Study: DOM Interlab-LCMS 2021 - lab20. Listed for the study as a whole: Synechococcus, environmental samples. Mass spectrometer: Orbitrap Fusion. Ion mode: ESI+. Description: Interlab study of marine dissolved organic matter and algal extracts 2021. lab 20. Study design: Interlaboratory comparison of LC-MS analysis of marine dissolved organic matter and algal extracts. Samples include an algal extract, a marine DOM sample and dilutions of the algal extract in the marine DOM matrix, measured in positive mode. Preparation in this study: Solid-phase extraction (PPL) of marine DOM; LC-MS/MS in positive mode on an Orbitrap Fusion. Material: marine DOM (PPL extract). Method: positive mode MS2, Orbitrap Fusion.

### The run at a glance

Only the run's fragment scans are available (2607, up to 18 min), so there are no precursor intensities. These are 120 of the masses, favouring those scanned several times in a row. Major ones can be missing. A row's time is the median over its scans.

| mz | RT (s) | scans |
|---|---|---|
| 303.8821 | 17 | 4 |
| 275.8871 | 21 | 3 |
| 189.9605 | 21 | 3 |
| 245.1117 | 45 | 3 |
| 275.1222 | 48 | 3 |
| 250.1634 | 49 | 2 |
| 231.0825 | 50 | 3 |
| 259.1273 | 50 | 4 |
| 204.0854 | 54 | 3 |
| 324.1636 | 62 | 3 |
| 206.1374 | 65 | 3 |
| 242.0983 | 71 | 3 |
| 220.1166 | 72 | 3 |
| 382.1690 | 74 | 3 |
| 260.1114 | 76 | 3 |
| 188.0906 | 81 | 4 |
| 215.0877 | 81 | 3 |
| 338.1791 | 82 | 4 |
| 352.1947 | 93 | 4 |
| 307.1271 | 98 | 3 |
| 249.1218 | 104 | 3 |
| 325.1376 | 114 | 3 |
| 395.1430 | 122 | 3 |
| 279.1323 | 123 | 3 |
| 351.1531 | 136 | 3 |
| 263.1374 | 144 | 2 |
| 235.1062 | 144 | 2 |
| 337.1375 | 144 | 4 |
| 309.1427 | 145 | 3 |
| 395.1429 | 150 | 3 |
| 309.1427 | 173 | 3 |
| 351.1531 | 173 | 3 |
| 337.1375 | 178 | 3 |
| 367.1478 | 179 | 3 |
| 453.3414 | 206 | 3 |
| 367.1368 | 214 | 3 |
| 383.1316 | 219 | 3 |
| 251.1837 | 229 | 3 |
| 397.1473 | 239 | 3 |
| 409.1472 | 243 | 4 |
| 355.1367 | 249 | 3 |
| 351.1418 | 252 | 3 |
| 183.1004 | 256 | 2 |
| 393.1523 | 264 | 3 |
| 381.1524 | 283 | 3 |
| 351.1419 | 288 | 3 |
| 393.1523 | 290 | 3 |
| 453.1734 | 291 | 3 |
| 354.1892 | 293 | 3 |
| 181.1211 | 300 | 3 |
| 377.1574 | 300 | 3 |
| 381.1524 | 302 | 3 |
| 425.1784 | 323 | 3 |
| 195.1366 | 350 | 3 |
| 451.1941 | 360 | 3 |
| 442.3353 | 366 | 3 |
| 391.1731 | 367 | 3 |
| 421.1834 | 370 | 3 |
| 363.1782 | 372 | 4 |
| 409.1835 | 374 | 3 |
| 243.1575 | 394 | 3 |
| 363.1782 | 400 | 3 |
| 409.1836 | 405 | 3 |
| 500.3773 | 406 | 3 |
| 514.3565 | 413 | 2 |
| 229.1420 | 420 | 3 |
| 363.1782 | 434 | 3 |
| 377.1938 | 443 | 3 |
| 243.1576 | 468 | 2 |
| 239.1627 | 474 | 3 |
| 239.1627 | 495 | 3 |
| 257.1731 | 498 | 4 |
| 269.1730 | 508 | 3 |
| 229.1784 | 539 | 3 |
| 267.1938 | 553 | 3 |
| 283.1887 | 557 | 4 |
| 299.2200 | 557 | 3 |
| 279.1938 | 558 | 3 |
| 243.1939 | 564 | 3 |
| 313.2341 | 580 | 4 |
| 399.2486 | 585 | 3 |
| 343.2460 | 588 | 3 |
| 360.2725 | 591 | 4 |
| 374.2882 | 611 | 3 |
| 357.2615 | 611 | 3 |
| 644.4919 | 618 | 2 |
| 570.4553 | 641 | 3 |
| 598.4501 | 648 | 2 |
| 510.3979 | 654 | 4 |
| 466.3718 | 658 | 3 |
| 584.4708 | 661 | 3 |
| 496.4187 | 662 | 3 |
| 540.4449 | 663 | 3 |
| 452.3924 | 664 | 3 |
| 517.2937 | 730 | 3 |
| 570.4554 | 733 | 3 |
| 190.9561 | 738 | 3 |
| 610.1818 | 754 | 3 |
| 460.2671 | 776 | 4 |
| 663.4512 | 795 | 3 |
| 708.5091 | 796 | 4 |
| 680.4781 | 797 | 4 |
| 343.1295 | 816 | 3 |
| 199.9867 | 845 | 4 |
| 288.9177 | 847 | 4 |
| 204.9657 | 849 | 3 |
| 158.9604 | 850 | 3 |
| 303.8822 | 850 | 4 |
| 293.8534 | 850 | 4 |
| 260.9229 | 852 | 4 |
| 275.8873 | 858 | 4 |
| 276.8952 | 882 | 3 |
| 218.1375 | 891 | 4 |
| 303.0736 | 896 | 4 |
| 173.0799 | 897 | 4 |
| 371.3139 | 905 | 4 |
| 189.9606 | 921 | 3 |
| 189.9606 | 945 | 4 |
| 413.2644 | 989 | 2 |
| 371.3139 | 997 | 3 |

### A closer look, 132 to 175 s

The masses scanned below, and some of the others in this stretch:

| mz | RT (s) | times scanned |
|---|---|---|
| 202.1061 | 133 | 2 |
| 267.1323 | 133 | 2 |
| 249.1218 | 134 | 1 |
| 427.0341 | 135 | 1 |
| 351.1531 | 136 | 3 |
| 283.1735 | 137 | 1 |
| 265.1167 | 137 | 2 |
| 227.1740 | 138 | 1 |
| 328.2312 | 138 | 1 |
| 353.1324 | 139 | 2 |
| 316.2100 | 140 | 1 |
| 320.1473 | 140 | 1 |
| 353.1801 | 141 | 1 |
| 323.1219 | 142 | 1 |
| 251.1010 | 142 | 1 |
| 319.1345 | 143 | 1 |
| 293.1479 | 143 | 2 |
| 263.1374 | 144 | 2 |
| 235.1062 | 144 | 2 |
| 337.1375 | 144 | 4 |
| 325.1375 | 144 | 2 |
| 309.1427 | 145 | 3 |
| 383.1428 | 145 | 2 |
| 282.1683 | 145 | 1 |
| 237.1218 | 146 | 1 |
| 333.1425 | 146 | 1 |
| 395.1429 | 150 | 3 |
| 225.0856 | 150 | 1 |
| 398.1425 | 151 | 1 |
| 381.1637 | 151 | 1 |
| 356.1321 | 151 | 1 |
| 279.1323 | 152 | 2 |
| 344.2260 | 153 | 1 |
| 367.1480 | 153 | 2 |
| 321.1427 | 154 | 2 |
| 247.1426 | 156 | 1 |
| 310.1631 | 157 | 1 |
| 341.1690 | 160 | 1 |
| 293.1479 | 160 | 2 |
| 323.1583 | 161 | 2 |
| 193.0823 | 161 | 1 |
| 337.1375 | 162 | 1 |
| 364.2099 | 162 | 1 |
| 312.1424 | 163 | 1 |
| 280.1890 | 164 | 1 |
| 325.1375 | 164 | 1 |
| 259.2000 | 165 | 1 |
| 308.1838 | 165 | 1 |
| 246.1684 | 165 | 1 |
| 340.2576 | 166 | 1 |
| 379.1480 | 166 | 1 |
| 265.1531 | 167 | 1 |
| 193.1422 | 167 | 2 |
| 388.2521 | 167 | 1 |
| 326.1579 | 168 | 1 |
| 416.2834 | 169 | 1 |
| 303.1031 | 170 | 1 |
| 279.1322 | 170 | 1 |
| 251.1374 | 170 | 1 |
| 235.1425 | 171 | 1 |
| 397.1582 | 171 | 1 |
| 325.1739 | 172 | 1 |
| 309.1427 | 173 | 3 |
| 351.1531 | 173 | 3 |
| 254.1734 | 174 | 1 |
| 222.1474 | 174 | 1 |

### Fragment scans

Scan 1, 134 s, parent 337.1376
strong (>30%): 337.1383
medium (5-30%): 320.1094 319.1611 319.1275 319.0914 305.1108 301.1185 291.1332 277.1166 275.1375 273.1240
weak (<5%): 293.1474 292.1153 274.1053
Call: Ion formula probably C16H21N2O6+.

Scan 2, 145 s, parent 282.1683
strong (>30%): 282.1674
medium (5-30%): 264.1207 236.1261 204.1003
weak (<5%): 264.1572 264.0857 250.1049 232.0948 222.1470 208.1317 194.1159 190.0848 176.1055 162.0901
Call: Likely formula C15H23NO4 ([M+H]+, ion C15H24NO4+).

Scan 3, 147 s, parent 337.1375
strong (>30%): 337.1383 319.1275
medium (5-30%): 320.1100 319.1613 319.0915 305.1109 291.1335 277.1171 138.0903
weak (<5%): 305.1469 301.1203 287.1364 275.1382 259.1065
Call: Ion formula C16H21N2O6+; adduct and structure open.

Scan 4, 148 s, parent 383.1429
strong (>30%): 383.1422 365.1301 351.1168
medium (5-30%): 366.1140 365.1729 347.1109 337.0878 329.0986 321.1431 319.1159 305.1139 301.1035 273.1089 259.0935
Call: Ion formula C17H23N2O8+; adduct and structure open. A better scan would help confirm this.

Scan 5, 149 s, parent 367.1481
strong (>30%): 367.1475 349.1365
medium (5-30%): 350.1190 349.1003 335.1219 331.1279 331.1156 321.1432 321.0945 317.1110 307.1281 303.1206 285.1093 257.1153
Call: Ion formula probably C17H23N2O7+.
Assigned peaks: 257.1153 C16H17O3+; 317.1110 C16H17N2O5+; 321.0945 C16H17O7+; 335.1219 C16H19N2O6+; 349.1365 C17H21N2O6+; 367.1475 C17H23N2O7+ precursor

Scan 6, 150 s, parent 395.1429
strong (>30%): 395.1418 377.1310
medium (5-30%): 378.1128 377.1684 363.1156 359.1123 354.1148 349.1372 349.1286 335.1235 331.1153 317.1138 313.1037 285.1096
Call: Ion formula probably C18H23N2O8+. A better scan would help confirm this.
Assigned peaks: 285.1096 C17H17O4+; 349.1372 C17H21N2O6+; 354.1148 C16H20NO8+; 363.1156 C17H19N2O7+; 377.1310 C18H21N2O7+; 395.1418 C18H23N2O8+ precursor

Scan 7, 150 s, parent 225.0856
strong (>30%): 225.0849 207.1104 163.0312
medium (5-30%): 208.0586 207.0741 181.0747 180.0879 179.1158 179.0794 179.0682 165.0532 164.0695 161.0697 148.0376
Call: Likely formula C10H12N2O4 ([M+H]+, ion C10H13N2O4+).
Assigned peaks: 148.0376 C8H6NO2+; 161.0697 C9H9N2O+; 164.0695 C9H10NO2+; 165.0532 C9H9O3+; 179.0794 C9H11N2O2+; 180.0879 C9H12N2O2+•; 207.0741 C10H11N2O3+; 208.0586 C10H10NO4+; 225.0849 C10H13N2O4+ precursor

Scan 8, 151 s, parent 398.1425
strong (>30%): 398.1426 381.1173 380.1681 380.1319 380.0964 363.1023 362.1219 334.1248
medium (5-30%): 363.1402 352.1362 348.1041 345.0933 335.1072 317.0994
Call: Ion formula C18H24NO9+; adduct and structure open.

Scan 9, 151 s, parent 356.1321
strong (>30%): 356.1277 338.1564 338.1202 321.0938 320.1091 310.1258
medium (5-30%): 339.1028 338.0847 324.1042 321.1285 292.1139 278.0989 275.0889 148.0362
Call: Precursor loses H2O to 338.1202, H2O + NH3 to 321.0938, CH2O2 to 310.1258.

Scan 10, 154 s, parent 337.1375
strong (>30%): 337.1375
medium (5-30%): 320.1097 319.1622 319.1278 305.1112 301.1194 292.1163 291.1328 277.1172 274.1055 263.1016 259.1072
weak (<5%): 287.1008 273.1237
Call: Ion formula probably C16H21N2O6+.
Assigned peaks: 263.1016 C13H15N2O4+; 274.1055 C15H16NO4+; 287.1008 C15H15N2O4+; 292.1163 C15H18NO5+; 305.1112 C15H17N2O5+; 320.1097 C16H18NO6+; 337.1375 C16H21N2O6+ precursor

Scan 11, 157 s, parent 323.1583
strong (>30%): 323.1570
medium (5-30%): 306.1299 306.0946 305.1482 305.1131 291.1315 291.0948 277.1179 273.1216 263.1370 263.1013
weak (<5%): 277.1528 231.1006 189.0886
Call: Ion formula probably C16H23N2O5+.
Assigned peaks: 189.0886 C12H13O2+; 231.1006 C14H15O3+; 263.1013 C13H15N2O4+; 263.1370 C14H19N2O3+; 273.1216 C15H17N2O3+; 277.1528 C15H21N2O3+; 291.1315 C15H19N2O4+; 305.1482 C16H21N2O4+; 323.1570 C16H23N2O5+ precursor

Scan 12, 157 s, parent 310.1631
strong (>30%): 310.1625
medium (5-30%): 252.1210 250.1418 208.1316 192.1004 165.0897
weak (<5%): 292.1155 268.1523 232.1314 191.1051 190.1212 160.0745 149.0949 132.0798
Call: Ion formula C16H24NO5+; adduct and structure open.
Assigned peaks: 132.0798 C9H10N+; 149.0949 C10H13O+; 160.0745 C10H10NO+; 165.0897 C10H13O2+; 190.1212 C12H16NO+; 191.1051 C12H15O2+; 192.1004 C11H14NO2+; 208.1316 C12H18NO2+; 232.1314 C14H18NO2+; 250.1418 C14H20NO3+; 252.1210 C13H18NO4+; 268.1523 C14H22NO4+; 310.1625 C16H24NO5+ precursor

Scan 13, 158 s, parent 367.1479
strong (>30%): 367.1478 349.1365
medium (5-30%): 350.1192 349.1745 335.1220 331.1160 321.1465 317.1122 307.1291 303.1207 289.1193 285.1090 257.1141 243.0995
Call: Ion formula probably C17H23N2O7+. A better scan would help confirm this.
Assigned peaks: 243.0995 C15H15O3+; 335.1220 C16H19N2O6+; 349.1365 C17H21N2O6+; 367.1478 C17H23N2O7+ precursor

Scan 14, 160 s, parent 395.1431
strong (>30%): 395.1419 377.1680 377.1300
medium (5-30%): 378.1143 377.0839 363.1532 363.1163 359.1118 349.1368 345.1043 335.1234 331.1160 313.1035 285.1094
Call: Ion formula probably C18H23N2O8+. A better scan would help confirm this.

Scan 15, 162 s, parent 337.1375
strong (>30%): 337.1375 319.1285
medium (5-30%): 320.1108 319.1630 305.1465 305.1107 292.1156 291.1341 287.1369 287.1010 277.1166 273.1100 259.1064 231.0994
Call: Ion formula probably C16H21N2O6+.
Assigned peaks: 231.0994 C14H15O3+; 259.1064 C14H15N2O3+; 277.1166 C14H17N2O4+; 287.1010 C15H15N2O4+; 292.1156 C15H18NO5+; 305.1107 C15H17N2O5+; 320.1108 C16H18NO6+; 337.1375 C16H21N2O6+ precursor

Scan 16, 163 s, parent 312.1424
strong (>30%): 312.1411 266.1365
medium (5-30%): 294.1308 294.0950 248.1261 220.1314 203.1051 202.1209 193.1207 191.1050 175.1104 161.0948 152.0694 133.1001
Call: [M+H]+ of C15H21NO6. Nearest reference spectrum 3-Pyrrolidineacetic acid, 2-carboxy-4-[(1Z,3E,5R)-5-carboxy-1-methyl-1,3-hexadien-1-yl]-, (2S,3S,4S)-, CC(=CC=CC(C)C(=O)O)C1CNC(C(=O)O)C1CC(=O)O; the fit is partial, so an isomer is as likely.
Assigned peaks: 133.1001 C10H13+; 152.0694 C8H10NO2+; 161.0948 C11H13O+; 175.1104 C12H15O+; 191.1050 C12H15O2+; 193.1207 C12H17O2+; 202.1209 C13H16NO+; 203.1051 C13H15O2+; 220.1314 C13H18NO2+; 248.1261 C14H18NO3+; 266.1365 C14H20NO4+; 294.1308 C15H20NO5+; 312.1411 C15H22NO6+ precursor

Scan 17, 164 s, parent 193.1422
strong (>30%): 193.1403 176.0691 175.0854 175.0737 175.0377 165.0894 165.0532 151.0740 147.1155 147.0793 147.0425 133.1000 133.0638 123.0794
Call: Ion formula probably C9H21O4+. Possibly formed in the source.

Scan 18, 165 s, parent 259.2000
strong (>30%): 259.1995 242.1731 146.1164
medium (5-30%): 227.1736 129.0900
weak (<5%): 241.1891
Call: Likely formula C13H26N2O3 ([M+H]+, ion C13H27N2O3+).
Assigned peaks: 129.0900 C7H13O2+; 146.1164 C7H16NO2+; 227.1736 C12H23N2O2+; 241.1891 C13H25N2O2+; 242.1731 C13H24NO3+; 259.1995 C13H27N2O3+ precursor
Chance of each structure for C13H26N2O3 [M+H]+: 21% methyl 6-(6-aminohexanoylamino)hexanoate, COC(=O)CCCCCNC(=O)CCCCCN (in silico); 79% none of these

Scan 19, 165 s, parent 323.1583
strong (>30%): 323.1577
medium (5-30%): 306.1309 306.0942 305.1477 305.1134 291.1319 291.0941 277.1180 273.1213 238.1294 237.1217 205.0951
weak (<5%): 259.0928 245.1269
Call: Ion formula C16H23N2O5+; adduct and structure open.
Assigned peaks: 205.0951 C11H13N2O2+; 237.1217 C12H17N2O3+; 238.1294 C12H18N2O3+•; 245.1269 C14H17N2O2+; 273.1213 C15H17N2O3+; 291.1319 C15H19N2O4+; 305.1477 C16H21N2O4+; 306.1309 C16H20NO5+; 323.1577 C16H23N2O5+ precursor

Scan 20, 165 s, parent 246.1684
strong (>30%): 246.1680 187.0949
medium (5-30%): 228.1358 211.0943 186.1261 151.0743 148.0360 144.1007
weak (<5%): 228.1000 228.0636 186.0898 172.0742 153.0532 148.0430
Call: Ion formula probably C12H24NO4+.
Assigned peaks: 144.1007 C7H14NO2+; 151.0743 C9H11O2+; 187.0949 C9H15O4+; 246.1680 C12H24NO4+ precursor

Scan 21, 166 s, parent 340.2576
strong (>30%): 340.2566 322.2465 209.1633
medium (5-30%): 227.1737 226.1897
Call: Likely O=C1CCCCCNC(=O)CCCCCNC(=O)CCCCCN1 (C18H33N3O3, [M+H]+). Likely class: Lactams.
Assigned peaks: 209.1633 C12H21N2O+; 226.1897 C12H24N3O+; 227.1737 C12H23N2O2+; 322.2465 C18H32N3O2+; 340.2566 C18H34N3O3+ precursor
Chance of each structure for C18H33N3O3 [M+H]+: 74% O=C1CCCCCNC(=O)CCCCCNC(=O)CCCCCN1; 26% none of these

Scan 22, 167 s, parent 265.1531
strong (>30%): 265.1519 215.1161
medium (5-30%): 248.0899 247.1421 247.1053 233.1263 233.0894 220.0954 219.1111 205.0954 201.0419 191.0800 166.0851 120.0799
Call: Ion formula C14H21N2O3+; adduct and structure open.
Assigned peaks: 120.0799 C8H10N+; 166.0851 C9H12NO2+; 191.0800 C10H11N2O2+; 205.0954 C11H13N2O2+; 215.1161 C13H15N2O+; 219.1111 C12H15N2O2+; 220.0954 C12H14NO3+; 233.1263 C13H17N2O2+; 247.1421 C14H19N2O2+; 265.1519 C14H21N2O3+ precursor

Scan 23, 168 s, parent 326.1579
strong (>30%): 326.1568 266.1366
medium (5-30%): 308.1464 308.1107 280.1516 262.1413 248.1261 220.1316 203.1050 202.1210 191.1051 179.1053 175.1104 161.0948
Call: Likely formula C16H23NO6 ([M+H]+, ion C16H24NO6+). Likely class: Carboxylic acids and derivatives.
Assigned peaks: 161.0948 C11H13O+; 175.1104 C12H15O+; 179.1053 C11H15O2+; 191.1051 C12H15O2+; 202.1210 C13H16NO+; 203.1050 C13H15O2+; 220.1316 C13H18NO2+; 248.1261 C14H18NO3+; 262.1413 C15H20NO3+; 266.1366 C14H20NO4+; 280.1516 C15H22NO4+; 308.1464 C16H22NO5+; 326.1568 C16H24NO6+ precursor
Chance of each structure for C16H23NO6 [M+H]+: 9% COC(=O)CC1C(C(C)=CC=CC(C)C(=O)O)CNC1C(=O)O (in silico); 6% CC(=CC=CC(C)(C)C(=O)O)C1CNC(C(=O)O)C1CC(=O)O; 3% COC(=O)C(C)C=CC=C(C)C1CNC(C(=O)O)C1CC(=O)O (in silico); 82% none of these

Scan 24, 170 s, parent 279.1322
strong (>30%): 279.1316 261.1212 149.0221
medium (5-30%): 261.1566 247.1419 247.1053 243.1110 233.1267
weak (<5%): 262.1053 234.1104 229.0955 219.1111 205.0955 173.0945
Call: Ion formula C14H19N2O4+; adduct and structure open.
Assigned peaks: 149.0221 C8H5O3+; 173.0945 C12H13O+; 205.0955 C11H13N2O2+; 219.1111 C12H15N2O2+; 229.0955 C13H13N2O2+; 233.1267 C13H17N2O2+; 234.1104 C13H16NO3+; 243.1110 C14H15N2O2+; 247.1053 C13H15N2O3+; 261.1212 C14H17N2O3+; 262.1053 C14H16NO4+; 279.1316 C14H19N2O4+ precursor

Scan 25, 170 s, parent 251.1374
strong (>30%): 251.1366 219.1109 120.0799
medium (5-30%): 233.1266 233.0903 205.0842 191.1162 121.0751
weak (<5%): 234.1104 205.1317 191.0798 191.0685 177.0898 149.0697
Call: Ion formula C13H19N2O3+; adduct and structure open.
Assigned peaks: 120.0799 C8H10N+; 121.0751 C7H9N2+; 149.0697 C8H9N2O+; 177.0898 C11H13O2+; 191.0685 C11H11O3+; 191.0798 C10H11N2O2+; 191.1162 C11H15N2O+; 205.0842 C12H13O3+; 205.1317 C12H17N2O+; 219.1109 C12H15N2O2+; 233.1266 C13H17N2O2+; 234.1104 C13H16NO3+; 251.1366 C13H19N2O3+ precursor

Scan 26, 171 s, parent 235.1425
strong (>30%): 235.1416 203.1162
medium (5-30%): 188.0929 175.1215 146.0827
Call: Likely formula C13H18N2O2 ([M+H]+, ion C13H19N2O2+).
Assigned peaks: 175.1215 C11H15N2+; 203.1162 C12H15N2O+; 235.1416 C13H19N2O2+ precursor

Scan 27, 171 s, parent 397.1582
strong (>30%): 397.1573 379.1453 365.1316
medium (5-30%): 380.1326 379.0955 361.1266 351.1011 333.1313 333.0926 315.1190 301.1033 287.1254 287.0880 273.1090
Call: Probably not a sample metabolite as such: calcium adduct ion, CaC12H32NO9Na+.

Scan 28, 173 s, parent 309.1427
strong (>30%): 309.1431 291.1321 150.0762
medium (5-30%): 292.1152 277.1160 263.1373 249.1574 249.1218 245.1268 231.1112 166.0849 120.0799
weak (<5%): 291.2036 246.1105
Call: Ion formula C15H21N2O5+; adduct and structure open. A better scan would help confirm this.

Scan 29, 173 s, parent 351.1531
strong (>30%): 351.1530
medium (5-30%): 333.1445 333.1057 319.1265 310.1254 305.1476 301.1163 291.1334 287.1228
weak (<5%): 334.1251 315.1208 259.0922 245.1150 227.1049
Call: Ion formula probably C17H23N2O6+.
Assigned peaks: 227.1049 C15H15O2+; 245.1150 C15H17O3+; 301.1163 C16H17N2O4+; 305.1476 C16H21N2O4+; 310.1254 C15H20NO6+; 319.1265 C16H19N2O5+; 334.1251 C17H20NO6+; 351.1530 C17H23N2O6+ precursor

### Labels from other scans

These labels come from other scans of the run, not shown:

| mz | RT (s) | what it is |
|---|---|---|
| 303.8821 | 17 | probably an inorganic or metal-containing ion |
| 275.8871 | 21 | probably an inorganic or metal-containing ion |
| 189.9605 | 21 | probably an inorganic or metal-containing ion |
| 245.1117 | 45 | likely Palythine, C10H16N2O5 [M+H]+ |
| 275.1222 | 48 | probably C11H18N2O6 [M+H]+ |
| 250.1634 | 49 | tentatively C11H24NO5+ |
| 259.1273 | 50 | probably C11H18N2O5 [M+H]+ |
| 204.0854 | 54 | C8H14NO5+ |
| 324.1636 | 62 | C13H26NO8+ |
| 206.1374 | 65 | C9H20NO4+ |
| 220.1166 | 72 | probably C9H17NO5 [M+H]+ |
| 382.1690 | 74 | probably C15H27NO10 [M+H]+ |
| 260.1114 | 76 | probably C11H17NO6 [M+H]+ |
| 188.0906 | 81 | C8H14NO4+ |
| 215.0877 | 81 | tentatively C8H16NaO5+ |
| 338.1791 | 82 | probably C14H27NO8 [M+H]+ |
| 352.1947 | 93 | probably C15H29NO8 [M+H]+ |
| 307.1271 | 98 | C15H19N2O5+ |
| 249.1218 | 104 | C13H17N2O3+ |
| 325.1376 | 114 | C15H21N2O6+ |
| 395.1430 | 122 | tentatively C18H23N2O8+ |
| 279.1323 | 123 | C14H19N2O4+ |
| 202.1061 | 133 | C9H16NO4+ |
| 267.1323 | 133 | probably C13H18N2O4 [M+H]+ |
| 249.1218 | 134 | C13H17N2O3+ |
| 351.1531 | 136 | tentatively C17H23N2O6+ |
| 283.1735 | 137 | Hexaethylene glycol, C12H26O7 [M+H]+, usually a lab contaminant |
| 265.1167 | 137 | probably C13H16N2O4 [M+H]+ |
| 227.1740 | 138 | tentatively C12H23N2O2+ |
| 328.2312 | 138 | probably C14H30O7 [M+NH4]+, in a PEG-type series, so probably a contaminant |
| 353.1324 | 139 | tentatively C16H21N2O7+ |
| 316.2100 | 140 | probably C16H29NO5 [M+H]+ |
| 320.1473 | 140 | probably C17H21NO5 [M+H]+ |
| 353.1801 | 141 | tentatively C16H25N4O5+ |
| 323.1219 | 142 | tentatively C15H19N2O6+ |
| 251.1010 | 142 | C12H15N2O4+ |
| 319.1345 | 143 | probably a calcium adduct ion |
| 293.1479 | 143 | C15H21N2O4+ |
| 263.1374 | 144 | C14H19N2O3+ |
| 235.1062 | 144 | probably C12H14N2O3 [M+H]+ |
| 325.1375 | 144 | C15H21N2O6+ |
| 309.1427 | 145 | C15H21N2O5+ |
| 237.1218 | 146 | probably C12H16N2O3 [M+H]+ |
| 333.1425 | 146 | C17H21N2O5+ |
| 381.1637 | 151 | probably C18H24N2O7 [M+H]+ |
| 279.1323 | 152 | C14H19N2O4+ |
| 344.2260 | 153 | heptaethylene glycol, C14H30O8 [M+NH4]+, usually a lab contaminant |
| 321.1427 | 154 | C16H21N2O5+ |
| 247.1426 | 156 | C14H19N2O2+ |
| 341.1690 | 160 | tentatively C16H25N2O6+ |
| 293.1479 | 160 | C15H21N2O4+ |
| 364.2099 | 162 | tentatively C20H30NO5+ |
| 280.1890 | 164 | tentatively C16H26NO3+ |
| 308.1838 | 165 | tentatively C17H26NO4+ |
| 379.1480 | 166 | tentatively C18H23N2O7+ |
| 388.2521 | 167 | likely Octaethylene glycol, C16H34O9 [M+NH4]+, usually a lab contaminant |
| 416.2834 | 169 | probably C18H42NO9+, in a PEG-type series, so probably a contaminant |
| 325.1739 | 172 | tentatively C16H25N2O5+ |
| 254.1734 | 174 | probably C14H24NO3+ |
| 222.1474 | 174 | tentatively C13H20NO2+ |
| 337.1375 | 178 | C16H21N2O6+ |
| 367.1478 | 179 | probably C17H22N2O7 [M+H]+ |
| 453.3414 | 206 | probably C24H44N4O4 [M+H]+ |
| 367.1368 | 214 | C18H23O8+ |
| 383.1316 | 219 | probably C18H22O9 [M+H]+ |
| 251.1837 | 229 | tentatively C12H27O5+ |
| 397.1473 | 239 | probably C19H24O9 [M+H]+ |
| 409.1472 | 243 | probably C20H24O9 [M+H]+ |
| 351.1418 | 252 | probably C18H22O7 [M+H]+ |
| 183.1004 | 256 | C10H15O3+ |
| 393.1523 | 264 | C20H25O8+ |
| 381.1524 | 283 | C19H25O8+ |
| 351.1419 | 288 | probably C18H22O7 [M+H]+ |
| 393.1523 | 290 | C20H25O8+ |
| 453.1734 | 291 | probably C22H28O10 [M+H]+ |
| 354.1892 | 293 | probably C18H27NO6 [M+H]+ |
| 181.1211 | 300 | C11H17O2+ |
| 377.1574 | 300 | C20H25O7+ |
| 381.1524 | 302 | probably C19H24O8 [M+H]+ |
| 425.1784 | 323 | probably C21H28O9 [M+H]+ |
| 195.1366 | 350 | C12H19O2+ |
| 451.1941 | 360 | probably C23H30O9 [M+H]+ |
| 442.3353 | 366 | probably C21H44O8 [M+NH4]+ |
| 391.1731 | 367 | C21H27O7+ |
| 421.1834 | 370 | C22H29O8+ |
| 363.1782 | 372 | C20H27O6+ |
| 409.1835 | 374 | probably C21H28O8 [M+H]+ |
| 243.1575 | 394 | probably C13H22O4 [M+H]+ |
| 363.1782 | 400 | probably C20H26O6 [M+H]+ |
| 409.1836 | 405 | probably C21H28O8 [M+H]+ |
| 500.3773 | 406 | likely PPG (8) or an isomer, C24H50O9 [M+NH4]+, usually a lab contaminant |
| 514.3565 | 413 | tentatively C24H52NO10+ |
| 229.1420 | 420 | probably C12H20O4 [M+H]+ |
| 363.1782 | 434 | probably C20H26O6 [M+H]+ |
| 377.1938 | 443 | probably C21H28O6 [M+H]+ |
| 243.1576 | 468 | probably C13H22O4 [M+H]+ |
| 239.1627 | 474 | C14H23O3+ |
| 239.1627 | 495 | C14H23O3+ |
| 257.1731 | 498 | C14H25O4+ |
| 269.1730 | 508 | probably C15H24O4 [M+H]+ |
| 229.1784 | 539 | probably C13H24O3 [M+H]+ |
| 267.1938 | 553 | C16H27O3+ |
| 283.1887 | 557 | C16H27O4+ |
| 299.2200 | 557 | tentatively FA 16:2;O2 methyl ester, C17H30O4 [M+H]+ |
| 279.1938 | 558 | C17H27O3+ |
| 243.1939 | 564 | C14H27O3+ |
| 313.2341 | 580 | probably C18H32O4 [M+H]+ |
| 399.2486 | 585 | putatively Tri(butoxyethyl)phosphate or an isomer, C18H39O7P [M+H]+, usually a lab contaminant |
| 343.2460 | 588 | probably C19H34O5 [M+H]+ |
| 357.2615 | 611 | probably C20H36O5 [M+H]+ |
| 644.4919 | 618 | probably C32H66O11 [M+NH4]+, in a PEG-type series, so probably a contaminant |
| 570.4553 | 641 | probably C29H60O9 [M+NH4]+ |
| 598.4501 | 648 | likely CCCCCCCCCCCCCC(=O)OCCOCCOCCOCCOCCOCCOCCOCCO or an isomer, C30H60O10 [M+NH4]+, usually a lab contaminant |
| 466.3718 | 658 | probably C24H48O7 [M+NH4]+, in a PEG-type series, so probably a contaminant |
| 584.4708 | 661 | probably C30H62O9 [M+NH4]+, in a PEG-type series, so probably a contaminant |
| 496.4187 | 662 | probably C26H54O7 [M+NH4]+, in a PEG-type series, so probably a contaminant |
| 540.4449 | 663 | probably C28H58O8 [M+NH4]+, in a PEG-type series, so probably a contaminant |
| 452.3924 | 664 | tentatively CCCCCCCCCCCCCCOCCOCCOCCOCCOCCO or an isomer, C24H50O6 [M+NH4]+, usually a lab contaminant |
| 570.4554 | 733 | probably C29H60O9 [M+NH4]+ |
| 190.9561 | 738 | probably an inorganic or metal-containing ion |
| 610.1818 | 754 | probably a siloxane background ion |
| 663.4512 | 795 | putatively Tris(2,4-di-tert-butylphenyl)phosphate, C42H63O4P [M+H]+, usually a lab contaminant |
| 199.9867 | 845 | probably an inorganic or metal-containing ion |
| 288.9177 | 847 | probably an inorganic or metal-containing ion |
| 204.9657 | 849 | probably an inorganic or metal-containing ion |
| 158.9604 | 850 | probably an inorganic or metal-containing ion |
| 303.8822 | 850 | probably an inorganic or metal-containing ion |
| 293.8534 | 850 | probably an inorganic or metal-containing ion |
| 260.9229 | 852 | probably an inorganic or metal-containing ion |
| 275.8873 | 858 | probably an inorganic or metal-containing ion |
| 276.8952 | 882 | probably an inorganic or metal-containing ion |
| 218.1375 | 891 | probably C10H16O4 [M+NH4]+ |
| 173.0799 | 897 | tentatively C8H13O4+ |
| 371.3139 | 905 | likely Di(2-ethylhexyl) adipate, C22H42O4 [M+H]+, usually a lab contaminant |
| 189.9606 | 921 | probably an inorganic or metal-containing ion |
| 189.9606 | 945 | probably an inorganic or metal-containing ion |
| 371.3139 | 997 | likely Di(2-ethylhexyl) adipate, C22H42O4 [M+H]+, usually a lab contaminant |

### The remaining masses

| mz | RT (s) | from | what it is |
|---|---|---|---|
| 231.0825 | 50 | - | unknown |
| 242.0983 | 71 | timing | probably [M+Na]+ of the molecule that gives 220.1166 (C9H17NO5) |
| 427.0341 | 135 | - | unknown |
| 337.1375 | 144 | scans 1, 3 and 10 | tentatively C16H21N2O6+ |
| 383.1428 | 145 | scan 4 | probably C17H23N2O8+ |
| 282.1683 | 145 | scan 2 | probably C15H23NO4 [M+H]+ |
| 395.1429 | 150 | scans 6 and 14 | tentatively C18H23N2O8+ |
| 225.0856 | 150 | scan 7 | probably C10H12N2O4 [M+H]+ |
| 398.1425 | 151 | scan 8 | probably C18H24NO9+ |
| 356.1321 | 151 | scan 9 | unknown |
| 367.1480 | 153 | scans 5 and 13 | tentatively C17H23N2O7+ |
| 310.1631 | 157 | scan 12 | C16H24NO5+ |
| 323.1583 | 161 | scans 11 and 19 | tentatively C16H23N2O5+ |
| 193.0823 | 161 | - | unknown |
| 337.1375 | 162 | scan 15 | tentatively C16H21N2O6+ |
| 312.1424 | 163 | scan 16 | tentatively 3-Pyrrolidineacetic acid, 2-carboxy-4-[(1Z,3E,5R)-5-carboxy-1-methyl-1,3-hexadien-1-yl]-, (2S,3S,4S)- or an isomer, C15H21NO6 [M+H]+ |
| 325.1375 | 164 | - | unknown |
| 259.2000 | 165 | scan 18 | probably C13H26N2O3 [M+H]+ |
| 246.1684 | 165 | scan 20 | tentatively C12H24NO4+ |
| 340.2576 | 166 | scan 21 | likely O=C1CCCCCNC(=O)CCCCCNC(=O)CCCCCN1, C18H33N3O3 [M+H]+, usually a lab contaminant |
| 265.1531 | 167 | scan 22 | C14H21N2O3+ |
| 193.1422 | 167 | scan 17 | tentatively C9H21O4+ |
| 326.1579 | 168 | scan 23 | probably C16H23NO6 [M+H]+ |
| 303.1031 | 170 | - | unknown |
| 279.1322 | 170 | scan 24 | C14H19N2O4+ |
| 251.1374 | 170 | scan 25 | C13H19N2O3+ |
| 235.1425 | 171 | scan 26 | probably C13H18N2O2 [M+H]+ |
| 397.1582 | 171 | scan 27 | probably a calcium adduct ion |
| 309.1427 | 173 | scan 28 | probably C15H21N2O5+ |
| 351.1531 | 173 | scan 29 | tentatively C17H23N2O6+ |
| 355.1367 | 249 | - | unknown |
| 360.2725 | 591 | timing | probably [M+NH4]+ of the molecule that gives 343.2460 (C19H34O5) |
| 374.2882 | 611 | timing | probably [M+NH4]+ of the molecule that gives 357.2615 (C20H36O5) |
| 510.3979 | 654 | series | probably a PEG-type polymer or detergent, in a series with steps of C2H4O |
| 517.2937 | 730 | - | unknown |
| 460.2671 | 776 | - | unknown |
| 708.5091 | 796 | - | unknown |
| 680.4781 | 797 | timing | probably [M+NH4]+ of the molecule that gives 663.4512 (putatively Tris(2,4-di-tert-butylphenyl)phosphate), usually a lab contaminant |
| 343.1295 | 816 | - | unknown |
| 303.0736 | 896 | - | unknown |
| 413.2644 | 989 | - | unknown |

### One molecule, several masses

- At 72 s, 2 masses probably come from one molecule, C9H17NO5: 220.1166 [M+H]+ and 242.0983 [M+Na]+.
- At 588 s, 2 masses probably come from one molecule, C19H34O5: 343.2460 [M+H]+ and 360.2725 [M+NH4]+.
- At 611 s, 2 masses probably come from one molecule, C20H36O5: 357.2615 [M+H]+ and 374.2882 [M+NH4]+.
- At 795 s, 2 masses probably come from one molecule, putatively Tris(2,4-di-tert-butylphenyl)phosphate (C42H63O4P), usually a lab contaminant: 663.4512 [M+H]+ and 680.4781 [M+NH4]+.